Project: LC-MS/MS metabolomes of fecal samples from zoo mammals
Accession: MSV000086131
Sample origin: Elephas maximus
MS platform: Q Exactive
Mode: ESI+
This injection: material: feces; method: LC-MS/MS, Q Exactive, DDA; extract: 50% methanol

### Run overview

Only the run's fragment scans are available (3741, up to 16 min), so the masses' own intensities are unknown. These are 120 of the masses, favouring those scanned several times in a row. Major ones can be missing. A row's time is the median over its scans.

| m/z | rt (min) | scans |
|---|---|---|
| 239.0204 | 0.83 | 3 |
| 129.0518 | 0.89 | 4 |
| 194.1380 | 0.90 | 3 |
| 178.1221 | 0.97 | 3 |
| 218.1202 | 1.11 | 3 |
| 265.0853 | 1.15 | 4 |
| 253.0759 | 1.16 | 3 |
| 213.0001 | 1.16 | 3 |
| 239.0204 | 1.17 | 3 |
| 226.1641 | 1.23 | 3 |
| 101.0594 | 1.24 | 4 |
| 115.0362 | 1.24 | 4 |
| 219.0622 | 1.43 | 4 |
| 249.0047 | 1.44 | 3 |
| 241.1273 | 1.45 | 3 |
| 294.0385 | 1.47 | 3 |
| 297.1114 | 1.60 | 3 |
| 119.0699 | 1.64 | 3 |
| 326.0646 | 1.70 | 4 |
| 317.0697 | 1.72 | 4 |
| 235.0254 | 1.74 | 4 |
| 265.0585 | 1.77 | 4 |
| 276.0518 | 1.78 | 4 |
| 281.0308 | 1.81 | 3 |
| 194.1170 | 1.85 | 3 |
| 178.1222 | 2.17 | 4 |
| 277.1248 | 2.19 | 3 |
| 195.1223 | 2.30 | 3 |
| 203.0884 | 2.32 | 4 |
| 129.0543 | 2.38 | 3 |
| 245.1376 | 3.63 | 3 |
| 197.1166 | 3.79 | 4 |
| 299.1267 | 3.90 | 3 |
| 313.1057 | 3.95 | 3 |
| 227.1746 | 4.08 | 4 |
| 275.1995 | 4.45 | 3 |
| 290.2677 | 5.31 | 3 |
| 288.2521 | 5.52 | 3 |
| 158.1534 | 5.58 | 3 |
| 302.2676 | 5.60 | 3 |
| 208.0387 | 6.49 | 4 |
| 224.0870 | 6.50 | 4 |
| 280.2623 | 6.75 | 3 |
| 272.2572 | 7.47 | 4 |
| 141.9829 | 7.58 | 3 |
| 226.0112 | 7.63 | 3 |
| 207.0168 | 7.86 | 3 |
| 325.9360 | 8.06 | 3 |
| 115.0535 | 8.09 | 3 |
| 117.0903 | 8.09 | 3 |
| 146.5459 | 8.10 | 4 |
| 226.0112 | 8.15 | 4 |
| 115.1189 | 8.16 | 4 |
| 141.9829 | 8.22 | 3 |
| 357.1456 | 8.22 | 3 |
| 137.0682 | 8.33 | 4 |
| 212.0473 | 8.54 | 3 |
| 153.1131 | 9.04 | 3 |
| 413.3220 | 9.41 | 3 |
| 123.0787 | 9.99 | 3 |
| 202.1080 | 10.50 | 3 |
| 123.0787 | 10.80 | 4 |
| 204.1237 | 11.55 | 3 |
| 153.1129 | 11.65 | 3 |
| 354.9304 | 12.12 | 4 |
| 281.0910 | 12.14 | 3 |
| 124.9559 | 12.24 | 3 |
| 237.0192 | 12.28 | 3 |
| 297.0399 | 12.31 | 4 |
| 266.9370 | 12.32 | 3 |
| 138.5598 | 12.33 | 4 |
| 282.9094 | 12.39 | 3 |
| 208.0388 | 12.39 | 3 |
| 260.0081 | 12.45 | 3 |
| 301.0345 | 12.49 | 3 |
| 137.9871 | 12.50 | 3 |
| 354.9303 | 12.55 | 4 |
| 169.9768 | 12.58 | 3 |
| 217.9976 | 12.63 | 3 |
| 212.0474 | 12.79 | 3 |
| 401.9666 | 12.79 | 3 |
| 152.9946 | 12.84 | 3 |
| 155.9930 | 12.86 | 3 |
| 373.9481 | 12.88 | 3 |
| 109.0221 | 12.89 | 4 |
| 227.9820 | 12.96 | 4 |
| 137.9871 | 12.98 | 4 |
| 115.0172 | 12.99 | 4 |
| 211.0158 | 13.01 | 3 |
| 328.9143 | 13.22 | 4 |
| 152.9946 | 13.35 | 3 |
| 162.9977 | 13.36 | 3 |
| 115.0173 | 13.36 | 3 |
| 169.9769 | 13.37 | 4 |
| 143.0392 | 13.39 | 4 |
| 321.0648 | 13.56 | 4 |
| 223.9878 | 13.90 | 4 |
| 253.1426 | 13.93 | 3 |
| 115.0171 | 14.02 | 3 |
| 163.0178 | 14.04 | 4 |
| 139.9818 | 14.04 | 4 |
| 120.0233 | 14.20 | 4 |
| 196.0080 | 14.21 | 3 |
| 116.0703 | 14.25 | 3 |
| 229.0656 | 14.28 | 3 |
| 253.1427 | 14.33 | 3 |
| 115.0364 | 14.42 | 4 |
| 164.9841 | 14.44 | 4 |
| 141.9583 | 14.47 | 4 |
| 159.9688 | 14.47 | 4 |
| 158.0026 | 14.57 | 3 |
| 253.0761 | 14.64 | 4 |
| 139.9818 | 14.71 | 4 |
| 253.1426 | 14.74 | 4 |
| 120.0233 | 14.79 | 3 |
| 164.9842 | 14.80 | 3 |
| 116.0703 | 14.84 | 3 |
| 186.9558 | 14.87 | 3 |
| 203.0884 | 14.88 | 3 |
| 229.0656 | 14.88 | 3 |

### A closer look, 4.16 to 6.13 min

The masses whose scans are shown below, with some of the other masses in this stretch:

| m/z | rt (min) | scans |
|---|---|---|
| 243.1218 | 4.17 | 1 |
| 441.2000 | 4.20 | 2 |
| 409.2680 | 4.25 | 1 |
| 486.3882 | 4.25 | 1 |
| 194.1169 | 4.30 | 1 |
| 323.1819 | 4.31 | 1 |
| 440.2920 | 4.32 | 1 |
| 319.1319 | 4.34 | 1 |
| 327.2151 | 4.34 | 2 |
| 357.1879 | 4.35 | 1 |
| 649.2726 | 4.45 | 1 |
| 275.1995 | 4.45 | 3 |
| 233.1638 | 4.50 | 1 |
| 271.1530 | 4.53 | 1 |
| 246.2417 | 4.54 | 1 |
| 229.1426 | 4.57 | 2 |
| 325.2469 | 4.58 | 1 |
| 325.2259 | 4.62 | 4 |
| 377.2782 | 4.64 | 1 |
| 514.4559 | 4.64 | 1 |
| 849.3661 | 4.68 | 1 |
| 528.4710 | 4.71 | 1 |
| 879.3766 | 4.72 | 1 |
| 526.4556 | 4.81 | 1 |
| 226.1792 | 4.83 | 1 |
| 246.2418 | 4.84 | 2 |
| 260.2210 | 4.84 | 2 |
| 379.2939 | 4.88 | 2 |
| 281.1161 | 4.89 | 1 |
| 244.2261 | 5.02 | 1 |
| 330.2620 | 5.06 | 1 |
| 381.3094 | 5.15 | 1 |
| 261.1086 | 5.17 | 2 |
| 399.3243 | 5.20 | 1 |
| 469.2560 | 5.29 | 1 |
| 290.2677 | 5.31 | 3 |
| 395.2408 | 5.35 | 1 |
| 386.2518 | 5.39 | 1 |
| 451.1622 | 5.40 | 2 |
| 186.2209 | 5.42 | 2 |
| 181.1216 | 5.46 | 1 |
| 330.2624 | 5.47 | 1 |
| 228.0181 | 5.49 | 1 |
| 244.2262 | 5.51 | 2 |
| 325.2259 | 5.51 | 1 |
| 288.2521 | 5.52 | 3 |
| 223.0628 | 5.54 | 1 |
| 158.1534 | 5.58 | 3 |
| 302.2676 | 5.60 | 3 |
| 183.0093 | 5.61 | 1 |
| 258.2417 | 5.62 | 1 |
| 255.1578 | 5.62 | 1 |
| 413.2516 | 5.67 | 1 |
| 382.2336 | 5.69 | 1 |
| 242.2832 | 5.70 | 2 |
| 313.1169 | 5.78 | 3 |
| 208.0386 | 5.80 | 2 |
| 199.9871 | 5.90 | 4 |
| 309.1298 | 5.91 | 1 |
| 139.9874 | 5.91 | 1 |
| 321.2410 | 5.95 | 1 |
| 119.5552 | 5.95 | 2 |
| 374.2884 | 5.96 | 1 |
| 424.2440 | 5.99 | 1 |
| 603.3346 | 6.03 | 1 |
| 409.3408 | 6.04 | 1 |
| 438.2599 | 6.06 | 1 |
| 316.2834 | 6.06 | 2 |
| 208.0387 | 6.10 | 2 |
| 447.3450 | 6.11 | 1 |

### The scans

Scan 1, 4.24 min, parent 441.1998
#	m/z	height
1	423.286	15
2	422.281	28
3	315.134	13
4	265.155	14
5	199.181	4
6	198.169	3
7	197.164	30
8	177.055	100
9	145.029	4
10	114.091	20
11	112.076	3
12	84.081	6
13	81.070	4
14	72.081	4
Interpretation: [M+H]+ of C24H28N2O6; a weak lead is Diferuloyl putrescine, COc1cc(C=CC(=O)NCCCCNC(=O)C=Cc2ccc(O)c(OC)c2)ccc1O or something close to it. Estimated probability 0.65.
Ranked candidates for C24H28N2O6 [M+H]+: 19% Diferuloyl putrescine, COc1cc(C=CC(=O)NCCCCNC(=O)C=Cc2ccc(O)c(OC)c2)ccc1O | 81% something else
Peak assignments: m/z 315.134 C17H19N2O4+ | m/z 265.155 C14H21N2O3+ | m/z 197.164 C11H21N2O+ | m/z 177.055 C10H9O3+ | m/z 145.029 C9H5O2+ | m/z 114.091 C6H12NO+ | m/z 84.081 C5H10N+

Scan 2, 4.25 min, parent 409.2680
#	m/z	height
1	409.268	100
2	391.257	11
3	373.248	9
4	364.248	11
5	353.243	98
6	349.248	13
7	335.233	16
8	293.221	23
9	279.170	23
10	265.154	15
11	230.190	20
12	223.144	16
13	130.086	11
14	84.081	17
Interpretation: Ion C22H37N2O5+, likely [M+H]+ of C22H36N2O5; structure open. Estimated probability 0.82.
Peak assignments: m/z 409.268 C22H37N2O5+ (precursor) | m/z 373.248 C22H33N2O3+ loss of 2 H2O | m/z 364.248 C21H34NO4+ loss of CH3NO | m/z 353.243 C19H33N2O4+ loss of C3H4O | m/z 349.248 C20H33N2O3+ loss of C2H4O2 | m/z 335.233 C19H31N2O3+ loss of C3H6O2 | m/z 279.170 C15H23N2O3+ | m/z 265.154 C14H21N2O3+ | m/z 230.190 C16H24N+ | m/z 223.144 C12H19N2O2+ | m/z 130.086 C6H12NO2+ | m/z 84.081 C5H10N+

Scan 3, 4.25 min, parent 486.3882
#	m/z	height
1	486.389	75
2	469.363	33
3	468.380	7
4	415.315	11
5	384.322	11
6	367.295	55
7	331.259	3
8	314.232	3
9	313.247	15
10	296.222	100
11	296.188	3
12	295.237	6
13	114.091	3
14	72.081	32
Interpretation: Ion C26H52N3O5+, likely [M+H]+ of C26H51N3O5; structure open. Estimated probability 0.86.
Peak assignments: m/z 486.389 C26H52N3O5+ (precursor) | m/z 469.363 C26H49N2O5+ loss of NH3 | m/z 468.380 C26H50N3O4+ loss of H2O | m/z 384.322 C21H42N3O3+ | m/z 367.295 C21H39N2O3+ | m/z 313.247 C17H33N2O3+ | m/z 296.222 C17H30NO3+ | m/z 295.237 C17H31N2O2+ | m/z 72.081 C4H10N+

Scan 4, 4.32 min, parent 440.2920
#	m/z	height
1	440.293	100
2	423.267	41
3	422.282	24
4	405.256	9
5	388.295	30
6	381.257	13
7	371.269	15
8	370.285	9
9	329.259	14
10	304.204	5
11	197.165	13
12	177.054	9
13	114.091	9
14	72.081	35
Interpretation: The ion is C23H42N3O3S+. Estimated probability 0.97.
Peak assignments: m/z 440.293 C23H42N3O3S+ (precursor) | m/z 423.267 C23H39N2O3S+ loss of NH3 | m/z 405.256 C23H37N2O2S+ loss of H2O + NH3 | m/z 388.295 C23H38N3O2+ | m/z 381.257 C21H37N2O2S+ loss of C2H5NO | m/z 371.269 C23H35N2O2+ | m/z 370.285 C23H36N3O+ | m/z 329.259 C21H33N2O+ | m/z 304.204 C14H30N3O2S+ | m/z 197.165 C11H21N2O+ | m/z 177.054 C10H9O3+ | m/z 114.091 C6H12NO+ | m/z 72.081 C4H10N+

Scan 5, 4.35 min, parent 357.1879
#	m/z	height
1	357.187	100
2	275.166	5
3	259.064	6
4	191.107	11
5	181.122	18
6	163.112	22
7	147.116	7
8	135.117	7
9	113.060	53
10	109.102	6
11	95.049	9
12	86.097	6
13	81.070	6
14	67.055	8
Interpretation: By mass alone: 163.112 C11H15O+, 135.117 C10H15+, 113.060 C6H9O2+, 95.049 C6H7O+, 86.097 C5H12N+, 81.070 C6H9+, 67.055 C5H7+.

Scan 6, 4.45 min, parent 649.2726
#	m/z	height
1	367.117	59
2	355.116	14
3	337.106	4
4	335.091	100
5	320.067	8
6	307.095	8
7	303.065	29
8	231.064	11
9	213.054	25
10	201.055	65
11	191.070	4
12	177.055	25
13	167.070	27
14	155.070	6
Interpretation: Ion C35H41N2O10+, likely [M+H]+ of C35H40N2O10; structure open. Estimated probability 0.85.
Ranked candidates for C35H40N2O10 [M+H]+: 10% COc1cc(C=CC(=O)NCCCCNC(=O)C=Cc2cc(OC)c3c(c2)C(CO)C(c2cc(OC)c(O)c(OC)c2)O3)ccc1O (in silico) | 90% something else
Peak assignments: m/z 367.117 C21H19O6+ | m/z 337.106 C20H17O5+ | m/z 335.091 C20H15O5+ | m/z 303.065 C19H11O4+ | m/z 231.064 C13H11O4+ | m/z 213.054 C13H9O3+ | m/z 201.055 C12H9O3+ | m/z 191.070 C11H11O3+ | m/z 177.055 C10H9O3+ | m/z 167.070 C9H11O3+ | m/z 155.070 C8H11O3+

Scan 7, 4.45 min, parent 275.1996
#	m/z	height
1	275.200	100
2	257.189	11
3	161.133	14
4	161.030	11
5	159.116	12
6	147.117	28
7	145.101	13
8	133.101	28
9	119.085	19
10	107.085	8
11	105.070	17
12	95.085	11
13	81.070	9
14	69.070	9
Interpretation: The ion is C18H27O2+. Estimated probability 1.00. Class: Fatty Acyls.
Peak assignments: m/z 275.200 C18H27O2+ (precursor) | m/z 257.189 C18H25O+ loss of H2O | m/z 161.133 C12H17+ | m/z 159.116 C12H15+ | m/z 147.117 C11H15+ | m/z 145.101 C11H13+ | m/z 133.101 C10H13+ | m/z 119.085 C9H11+ | m/z 107.085 C8H11+ | m/z 105.070 C8H9+ | m/z 95.085 C7H11+ | m/z 81.070 C6H9+ | m/z 69.070 C5H9+

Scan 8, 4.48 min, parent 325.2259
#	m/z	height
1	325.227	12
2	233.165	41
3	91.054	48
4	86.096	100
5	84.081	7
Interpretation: Putatively Denatonium (C21H29N2O, [M]+): CC[N+](CC)(CC(=O)Nc1c(C)cccc1C)Cc1ccccc1. Compound class: Organic acids and derivatives > Carboxylic acids and derivatives.
Peak assignments: m/z 325.227 C21H29N2O+ (precursor) | m/z 233.165 C14H21N2O+ loss of C7H8 | m/z 91.054 C7H7+ benzyl/tropylium | m/z 86.096 C5H12N+ | m/z 84.081 C5H10N+

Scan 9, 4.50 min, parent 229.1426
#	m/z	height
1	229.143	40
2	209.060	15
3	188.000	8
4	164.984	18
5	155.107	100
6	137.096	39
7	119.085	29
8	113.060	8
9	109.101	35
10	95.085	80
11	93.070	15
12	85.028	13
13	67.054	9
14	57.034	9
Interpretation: Ion C12H21O4+, likely [M+H]+ of C12H20O4; structure open. Estimated probability 0.94.
Peak assignments: m/z 229.143 C12H21O4+ (precursor) | m/z 155.107 C9H15O2+ loss of C3H6O2 | m/z 137.096 C9H13O+ loss of C3H8O3 | m/z 119.085 C9H11+ | m/z 113.060 C6H9O2+ | m/z 109.101 C8H13+ | m/z 95.085 C7H11+ | m/z 93.070 C7H9+ | m/z 85.028 C4H5O2+ | m/z 67.054 C5H7+ | m/z 57.034 C3H5O+

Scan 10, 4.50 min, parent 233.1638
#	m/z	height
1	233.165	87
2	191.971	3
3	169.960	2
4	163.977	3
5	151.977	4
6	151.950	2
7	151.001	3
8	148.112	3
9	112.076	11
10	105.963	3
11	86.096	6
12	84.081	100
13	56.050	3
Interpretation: Ion C14H21N2O+, likely [M+H]+ of C14H20N2O; structure open. Estimated probability 0.91.
Ranked candidates for C14H20N2O [M+H]+: 10% Cc1cccc(C)c1NC(=O)CN(C)C1CC1 (in silico) | 90% something else
Peak assignments: m/z 233.165 C14H21N2O+ (precursor) | m/z 112.076 C6H10NO+ | m/z 86.096 C5H12N+ | m/z 84.081 C5H10N+

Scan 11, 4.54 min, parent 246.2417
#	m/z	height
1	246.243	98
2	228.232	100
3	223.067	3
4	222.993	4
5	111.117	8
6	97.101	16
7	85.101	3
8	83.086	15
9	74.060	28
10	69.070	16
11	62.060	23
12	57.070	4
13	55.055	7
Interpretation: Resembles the [M+H]+ spectrum of N-(10-hydroxy-10-methylundecyl)acetamide (CC(=O)NCCCCCCCCCC(C)(C)O, m/z 244.2271); the precursor differs by +H2. That gives C14H31NO2 ([M+H]+). Most simply two more hydrogens (a reduced form), position undetermined. The formula is firmer than the structure.
Peak assignments: m/z 246.243 C14H32NO2+ (precursor) | m/z 228.232 C14H30NO+ loss of H2O | m/z 111.117 C8H15+ | m/z 97.101 C7H13+ | m/z 85.101 C6H13+ | m/z 83.086 C6H11+ | m/z 74.060 C3H8NO+ | m/z 69.070 C5H9+ | m/z 62.060 C2H8NO+ | m/z 57.070 C4H9+ | m/z 55.055 C4H7+

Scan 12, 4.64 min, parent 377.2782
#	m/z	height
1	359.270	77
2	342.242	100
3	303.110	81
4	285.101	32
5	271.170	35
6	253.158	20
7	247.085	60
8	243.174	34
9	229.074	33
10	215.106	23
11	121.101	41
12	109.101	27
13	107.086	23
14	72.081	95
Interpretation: Ion C22H37N2O3+, likely [M+H]+ of C22H36N2O3; structure open. Estimated probability 0.90.
Peak assignments: m/z 359.270 C22H35N2O2+ loss of H2O | m/z 342.242 C22H32NO2+ loss of H2O + NH3 | m/z 243.174 C17H23O+ | m/z 121.101 C9H13+ | m/z 109.101 C8H13+ | m/z 107.086 C8H11+ | m/z 72.081 C4H10N+

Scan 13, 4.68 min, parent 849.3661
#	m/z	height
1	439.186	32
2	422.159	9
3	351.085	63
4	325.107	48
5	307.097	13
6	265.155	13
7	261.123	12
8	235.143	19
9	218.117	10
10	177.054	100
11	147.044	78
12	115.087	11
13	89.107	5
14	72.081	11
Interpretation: Tentative composition C47H53N4O11+. Estimated probability 0.78.
Peak assignments: m/z 439.186 C24H27N2O6+ | m/z 351.085 C20H15O6+ | m/z 325.107 C19H17O5+ | m/z 265.155 C14H21N2O3+ | m/z 261.123 C14H17N2O3+ | m/z 218.117 C13H16NO2+ | m/z 177.054 C10H9O3+ | m/z 147.044 C9H7O2+ | m/z 115.087 C5H11N2O+ | m/z 89.107 C4H13N2+ | m/z 72.081 C4H10N+

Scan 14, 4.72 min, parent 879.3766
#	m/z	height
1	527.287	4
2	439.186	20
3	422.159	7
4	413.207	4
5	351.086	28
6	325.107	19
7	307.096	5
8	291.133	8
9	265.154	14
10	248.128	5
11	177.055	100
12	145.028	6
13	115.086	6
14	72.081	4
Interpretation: Ion C48H55N4O12+, likely [M+H]+ of C48H54N4O12; structure open. Estimated probability 0.88.
Peak assignments: m/z 439.186 C24H27N2O6+ | m/z 422.159 C24H24NO6+ | m/z 413.207 C23H29N2O5+ | m/z 351.086 C20H15O6+ | m/z 325.107 C19H17O5+ | m/z 307.096 C19H15O4+ | m/z 291.133 C15H19N2O4+ | m/z 265.154 C14H21N2O3+ | m/z 248.128 C14H18NO3+ | m/z 177.055 C10H9O3+ | m/z 145.028 C9H5O2+ | m/z 115.086 C5H11N2O+ | m/z 72.081 C4H10N+

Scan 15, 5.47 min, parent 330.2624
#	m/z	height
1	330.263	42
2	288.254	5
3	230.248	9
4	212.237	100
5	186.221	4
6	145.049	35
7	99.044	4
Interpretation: Ion C18H36NO4+, likely [M+H]+ of C18H35NO4; structure open. Estimated probability 0.97.
Peak assignments: m/z 330.263 C18H36NO4+ (precursor) | m/z 288.254 C16H34NO3+ loss of C2H2O | m/z 230.248 C14H32NO+ | m/z 212.237 C14H30N+ | m/z 145.049 C6H9O4+

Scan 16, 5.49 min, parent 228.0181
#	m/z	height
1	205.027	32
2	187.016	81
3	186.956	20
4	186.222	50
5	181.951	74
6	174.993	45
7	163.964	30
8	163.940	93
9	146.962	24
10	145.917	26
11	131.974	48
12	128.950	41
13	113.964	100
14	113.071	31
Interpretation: Likely inorganic or metal-containing ion. Estimated probability 0.80.

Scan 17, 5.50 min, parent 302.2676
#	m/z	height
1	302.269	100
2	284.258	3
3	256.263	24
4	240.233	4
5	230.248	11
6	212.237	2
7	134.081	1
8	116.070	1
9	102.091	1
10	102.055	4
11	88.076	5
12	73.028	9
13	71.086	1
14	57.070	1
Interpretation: Ion C17H36NO3+, likely [M+H]+ of C17H35NO3; structure open. Estimated probability 0.73.
Peak assignments: m/z 302.269 C17H36NO3+ (precursor) | m/z 284.258 C17H34NO2+ loss of H2O | m/z 256.263 C16H34NO+ loss of CH2O2 | m/z 240.233 C15H30NO+ loss of C2H6O2 | m/z 230.248 C14H32NO+ loss of C3H4O2 | m/z 212.237 C14H30N+ loss of C3H6O3 | m/z 134.081 C5H12NO3+ | m/z 116.070 C5H10NO2+ | m/z 102.091 C5H12NO+ | m/z 102.055 C4H8NO2+ | m/z 88.076 C4H10NO+ | m/z 73.028 C3H5O2+ | m/z 71.086 C5H11+ | m/z 57.070 C4H9+

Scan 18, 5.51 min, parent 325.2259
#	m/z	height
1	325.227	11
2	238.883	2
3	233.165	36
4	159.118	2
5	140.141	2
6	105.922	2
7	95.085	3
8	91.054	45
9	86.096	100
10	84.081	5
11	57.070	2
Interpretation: The ion is C21H29N2O+. Estimated probability 1.00. Class: Carboxylic acids and derivatives.
Peak assignments: m/z 325.227 C21H29N2O+ (precursor) | m/z 233.165 C14H21N2O+ loss of C7H8 | m/z 91.054 C7H7+ | m/z 86.096 C5H12N+ | m/z 84.081 C5H10N+

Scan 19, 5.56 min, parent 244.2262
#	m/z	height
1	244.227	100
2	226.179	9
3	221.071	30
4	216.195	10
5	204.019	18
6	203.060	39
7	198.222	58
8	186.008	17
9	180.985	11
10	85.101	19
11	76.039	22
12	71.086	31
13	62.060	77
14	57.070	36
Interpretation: Lipid: NAE 12:0 (C14H29NO2, [M+H]+).
Peak assignments: m/z 244.227 C14H30NO2+ (precursor) | m/z 216.195 C12H26NO2+ loss of C2H4 | m/z 198.222 C13H28N+ loss of CH2O2 | m/z 85.101 C6H13+ | m/z 76.039 C2H6NO2+ | m/z 71.086 C5H11+ | m/z 62.060 C2H8NO+ | m/z 57.070 C4H9+

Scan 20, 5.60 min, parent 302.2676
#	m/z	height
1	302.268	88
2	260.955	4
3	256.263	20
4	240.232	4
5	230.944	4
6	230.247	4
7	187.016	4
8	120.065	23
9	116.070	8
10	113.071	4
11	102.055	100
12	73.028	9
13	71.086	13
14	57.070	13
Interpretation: Ion C17H36NO3+, likely [M+H]+ of C17H35NO3; structure open. Estimated probability 0.97.
Peak assignments: m/z 302.268 C17H36NO3+ (precursor) | m/z 256.263 C16H34NO+ loss of CH2O2 | m/z 230.247 C14H32NO+ loss of C3H4O2 | m/z 120.065 C4H10NO3+ | m/z 116.070 C5H10NO2+ | m/z 102.055 C4H8NO2+ | m/z 73.028 C3H5O2+ | m/z 71.086 C5H11+ | m/z 57.070 C4H9+

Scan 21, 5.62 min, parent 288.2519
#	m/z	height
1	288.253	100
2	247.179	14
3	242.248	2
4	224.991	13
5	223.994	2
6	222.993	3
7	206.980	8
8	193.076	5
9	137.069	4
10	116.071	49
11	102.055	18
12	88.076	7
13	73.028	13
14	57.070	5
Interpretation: Ion C16H34NO3+, likely [M+H]+ of C16H33NO3; structure open. Estimated probability 0.91. Class: Carboxylic acids and derivatives.
Ranked candidates for C16H33NO3 [M+H]+: 11% 2-(dodecylamino)-3-hydroxybutanoic acid, CCCCCCCCCCCCNC(C(=O)O)C(C)O | 8% Lauryl diethanolamide, CCCCCCCCCCCC(=O)N(CCO)CCO | 81% something else
Peak assignments: m/z 288.253 C16H34NO3+ (precursor) | m/z 242.248 C15H32NO+ loss of CH2O2 | m/z 116.071 C5H10NO2+ | m/z 102.055 C4H8NO2+ | m/z 88.076 C4H10NO+ | m/z 73.028 C3H5O2+ | m/z 57.070 C4H9+

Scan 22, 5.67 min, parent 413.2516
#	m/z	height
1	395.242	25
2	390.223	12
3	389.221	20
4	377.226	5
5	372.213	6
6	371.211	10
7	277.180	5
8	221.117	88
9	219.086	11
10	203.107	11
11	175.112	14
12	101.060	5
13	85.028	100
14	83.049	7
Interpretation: Tentative composition C22H37O7+. Estimated probability 0.83.
Peak assignments: m/z 395.242 C22H35O6+ loss of H2O | m/z 277.180 C17H25O3+ | m/z 221.117 C13H17O3+ | m/z 219.086 C9H15O6+ | m/z 203.107 C13H15O2+ | m/z 175.112 C12H15O+ | m/z 101.060 C5H9O2+ | m/z 85.028 C4H5O2+ | m/z 83.049 C5H7O+

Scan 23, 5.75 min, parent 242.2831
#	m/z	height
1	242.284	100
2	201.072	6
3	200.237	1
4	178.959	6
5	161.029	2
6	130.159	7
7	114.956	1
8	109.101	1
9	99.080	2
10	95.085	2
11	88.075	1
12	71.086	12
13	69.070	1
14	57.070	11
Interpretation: The ion is C16H36N+. Estimated probability 1.00. Class: Organonitrogen compounds.
Peak assignments: m/z 242.284 C16H36N+ (precursor) | m/z 200.237 C13H30N+ loss of C3H6 | m/z 130.159 C8H20N+ | m/z 71.086 C5H11+ | m/z 69.070 C5H9+ | m/z 57.070 C4H9+

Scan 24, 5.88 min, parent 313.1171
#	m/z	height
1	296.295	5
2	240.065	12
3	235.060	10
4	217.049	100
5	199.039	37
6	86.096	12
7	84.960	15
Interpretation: Formula C17H16N2O4 ([M+H]+), rings plus double bonds: 11. No structure assigned.
Peak assignments: m/z 240.065 C14H10NO3+ loss of C3H7NO | m/z 217.049 C12H9O4+ loss of C5H8N2 | m/z 199.039 C12H7O3+

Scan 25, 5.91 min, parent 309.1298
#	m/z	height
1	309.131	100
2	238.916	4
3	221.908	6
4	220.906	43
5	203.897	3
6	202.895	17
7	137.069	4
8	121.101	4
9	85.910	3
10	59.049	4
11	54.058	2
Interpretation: By mass alone: 121.101 C9H13+, 59.049 C3H7O+.

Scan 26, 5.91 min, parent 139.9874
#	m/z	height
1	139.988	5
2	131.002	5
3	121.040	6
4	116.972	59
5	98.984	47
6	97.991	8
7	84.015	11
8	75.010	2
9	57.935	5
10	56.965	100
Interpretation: Likely inorganic or metal-containing ion. Estimated probability 0.80.

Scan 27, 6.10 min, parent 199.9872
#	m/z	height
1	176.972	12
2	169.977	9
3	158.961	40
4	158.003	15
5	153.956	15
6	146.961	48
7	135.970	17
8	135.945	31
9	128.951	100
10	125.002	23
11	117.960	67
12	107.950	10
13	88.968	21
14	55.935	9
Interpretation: Likely inorganic or metal-containing ion. Estimated probability 0.80.

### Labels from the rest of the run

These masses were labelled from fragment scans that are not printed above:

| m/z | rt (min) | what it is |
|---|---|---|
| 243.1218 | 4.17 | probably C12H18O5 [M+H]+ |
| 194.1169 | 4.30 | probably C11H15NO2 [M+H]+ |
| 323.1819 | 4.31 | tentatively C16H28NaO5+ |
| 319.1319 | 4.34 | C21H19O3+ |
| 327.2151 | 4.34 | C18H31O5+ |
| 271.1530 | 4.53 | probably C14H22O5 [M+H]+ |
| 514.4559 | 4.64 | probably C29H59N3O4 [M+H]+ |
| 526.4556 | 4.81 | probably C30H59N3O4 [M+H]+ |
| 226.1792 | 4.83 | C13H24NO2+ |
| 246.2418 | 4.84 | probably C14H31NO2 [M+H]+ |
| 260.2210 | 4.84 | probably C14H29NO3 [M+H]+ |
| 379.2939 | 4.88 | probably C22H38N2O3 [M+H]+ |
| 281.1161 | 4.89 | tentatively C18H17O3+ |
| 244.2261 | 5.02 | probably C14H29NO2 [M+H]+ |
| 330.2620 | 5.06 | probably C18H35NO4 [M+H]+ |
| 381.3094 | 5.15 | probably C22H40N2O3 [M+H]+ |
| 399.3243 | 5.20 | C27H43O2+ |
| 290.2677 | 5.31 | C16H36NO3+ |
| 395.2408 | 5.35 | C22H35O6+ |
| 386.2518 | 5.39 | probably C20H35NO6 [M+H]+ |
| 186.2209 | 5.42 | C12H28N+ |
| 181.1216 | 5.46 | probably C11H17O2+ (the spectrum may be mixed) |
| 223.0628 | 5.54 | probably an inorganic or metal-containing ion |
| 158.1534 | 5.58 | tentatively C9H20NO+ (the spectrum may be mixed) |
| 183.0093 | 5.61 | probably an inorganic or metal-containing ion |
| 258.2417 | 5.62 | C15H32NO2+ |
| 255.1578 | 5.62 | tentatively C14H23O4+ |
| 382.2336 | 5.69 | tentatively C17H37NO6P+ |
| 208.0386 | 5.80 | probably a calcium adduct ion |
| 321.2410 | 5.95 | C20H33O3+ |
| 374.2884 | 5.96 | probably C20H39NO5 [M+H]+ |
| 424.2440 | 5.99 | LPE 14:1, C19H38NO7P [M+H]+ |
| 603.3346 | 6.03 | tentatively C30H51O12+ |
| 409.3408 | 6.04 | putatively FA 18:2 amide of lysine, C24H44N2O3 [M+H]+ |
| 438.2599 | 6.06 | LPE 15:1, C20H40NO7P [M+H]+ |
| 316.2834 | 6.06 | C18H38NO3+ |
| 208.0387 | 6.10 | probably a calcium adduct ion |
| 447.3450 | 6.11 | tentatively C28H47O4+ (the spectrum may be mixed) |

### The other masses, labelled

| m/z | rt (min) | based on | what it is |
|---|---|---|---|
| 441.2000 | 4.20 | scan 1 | tentatively Diferuloyl putrescine or an isomer, C24H28N2O6 [M+H]+ |
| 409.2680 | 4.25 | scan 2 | probably C22H36N2O5 [M+H]+ |
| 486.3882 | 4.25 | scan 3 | probably C26H51N3O5 [M+H]+ |
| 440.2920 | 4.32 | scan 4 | C23H42N3O3S+ |
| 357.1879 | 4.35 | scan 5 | no label |
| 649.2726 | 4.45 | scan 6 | probably C35H40N2O10 [M+H]+ |
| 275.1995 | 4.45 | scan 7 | C18H27O2+ |
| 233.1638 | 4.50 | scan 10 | probably C14H20N2O [M+H]+ |
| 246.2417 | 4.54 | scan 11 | probably C14H31NO2 [M+H]+ |
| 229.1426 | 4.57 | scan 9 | probably C12H20O4 [M+H]+ |
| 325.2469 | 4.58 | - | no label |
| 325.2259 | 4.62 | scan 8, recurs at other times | putatively Denatonium, C21H29N2O [M]+, usually a lab contaminant (perhaps background, or a peak's tail) |
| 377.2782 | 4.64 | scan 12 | probably C22H36N2O3 [M+H]+ |
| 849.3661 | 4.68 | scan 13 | tentatively C47H53N4O11+ |
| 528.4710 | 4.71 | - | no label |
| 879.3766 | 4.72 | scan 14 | probably C48H54N4O12 [M+H]+ |
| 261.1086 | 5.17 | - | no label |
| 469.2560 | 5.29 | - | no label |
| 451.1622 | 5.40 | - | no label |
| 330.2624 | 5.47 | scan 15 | probably C18H35NO4 [M+H]+ |
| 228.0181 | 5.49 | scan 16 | probably an inorganic or metal-containing ion |
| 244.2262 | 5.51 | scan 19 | NAE 12:0, C14H29NO2 [M+H]+ |
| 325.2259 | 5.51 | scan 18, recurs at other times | C21H29N2O+ (perhaps background, or a peak's tail) |
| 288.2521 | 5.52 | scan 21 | probably C16H33NO3 [M+H]+ |
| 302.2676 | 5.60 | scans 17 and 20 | probably C17H35NO3 [M+H]+ |
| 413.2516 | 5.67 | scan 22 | tentatively C22H37O7+ |
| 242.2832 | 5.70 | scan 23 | C16H36N+ |
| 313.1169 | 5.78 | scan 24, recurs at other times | probably C17H16N2O4 [M+H]+ (perhaps background, or a peak's tail) |
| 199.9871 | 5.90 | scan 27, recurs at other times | probably an inorganic or metal-containing ion (perhaps background, or a peak's tail) |
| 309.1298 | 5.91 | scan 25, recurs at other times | no label (perhaps background, or a peak's tail) |
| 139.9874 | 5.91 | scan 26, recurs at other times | probably an inorganic or metal-containing ion (perhaps background, or a peak's tail) |
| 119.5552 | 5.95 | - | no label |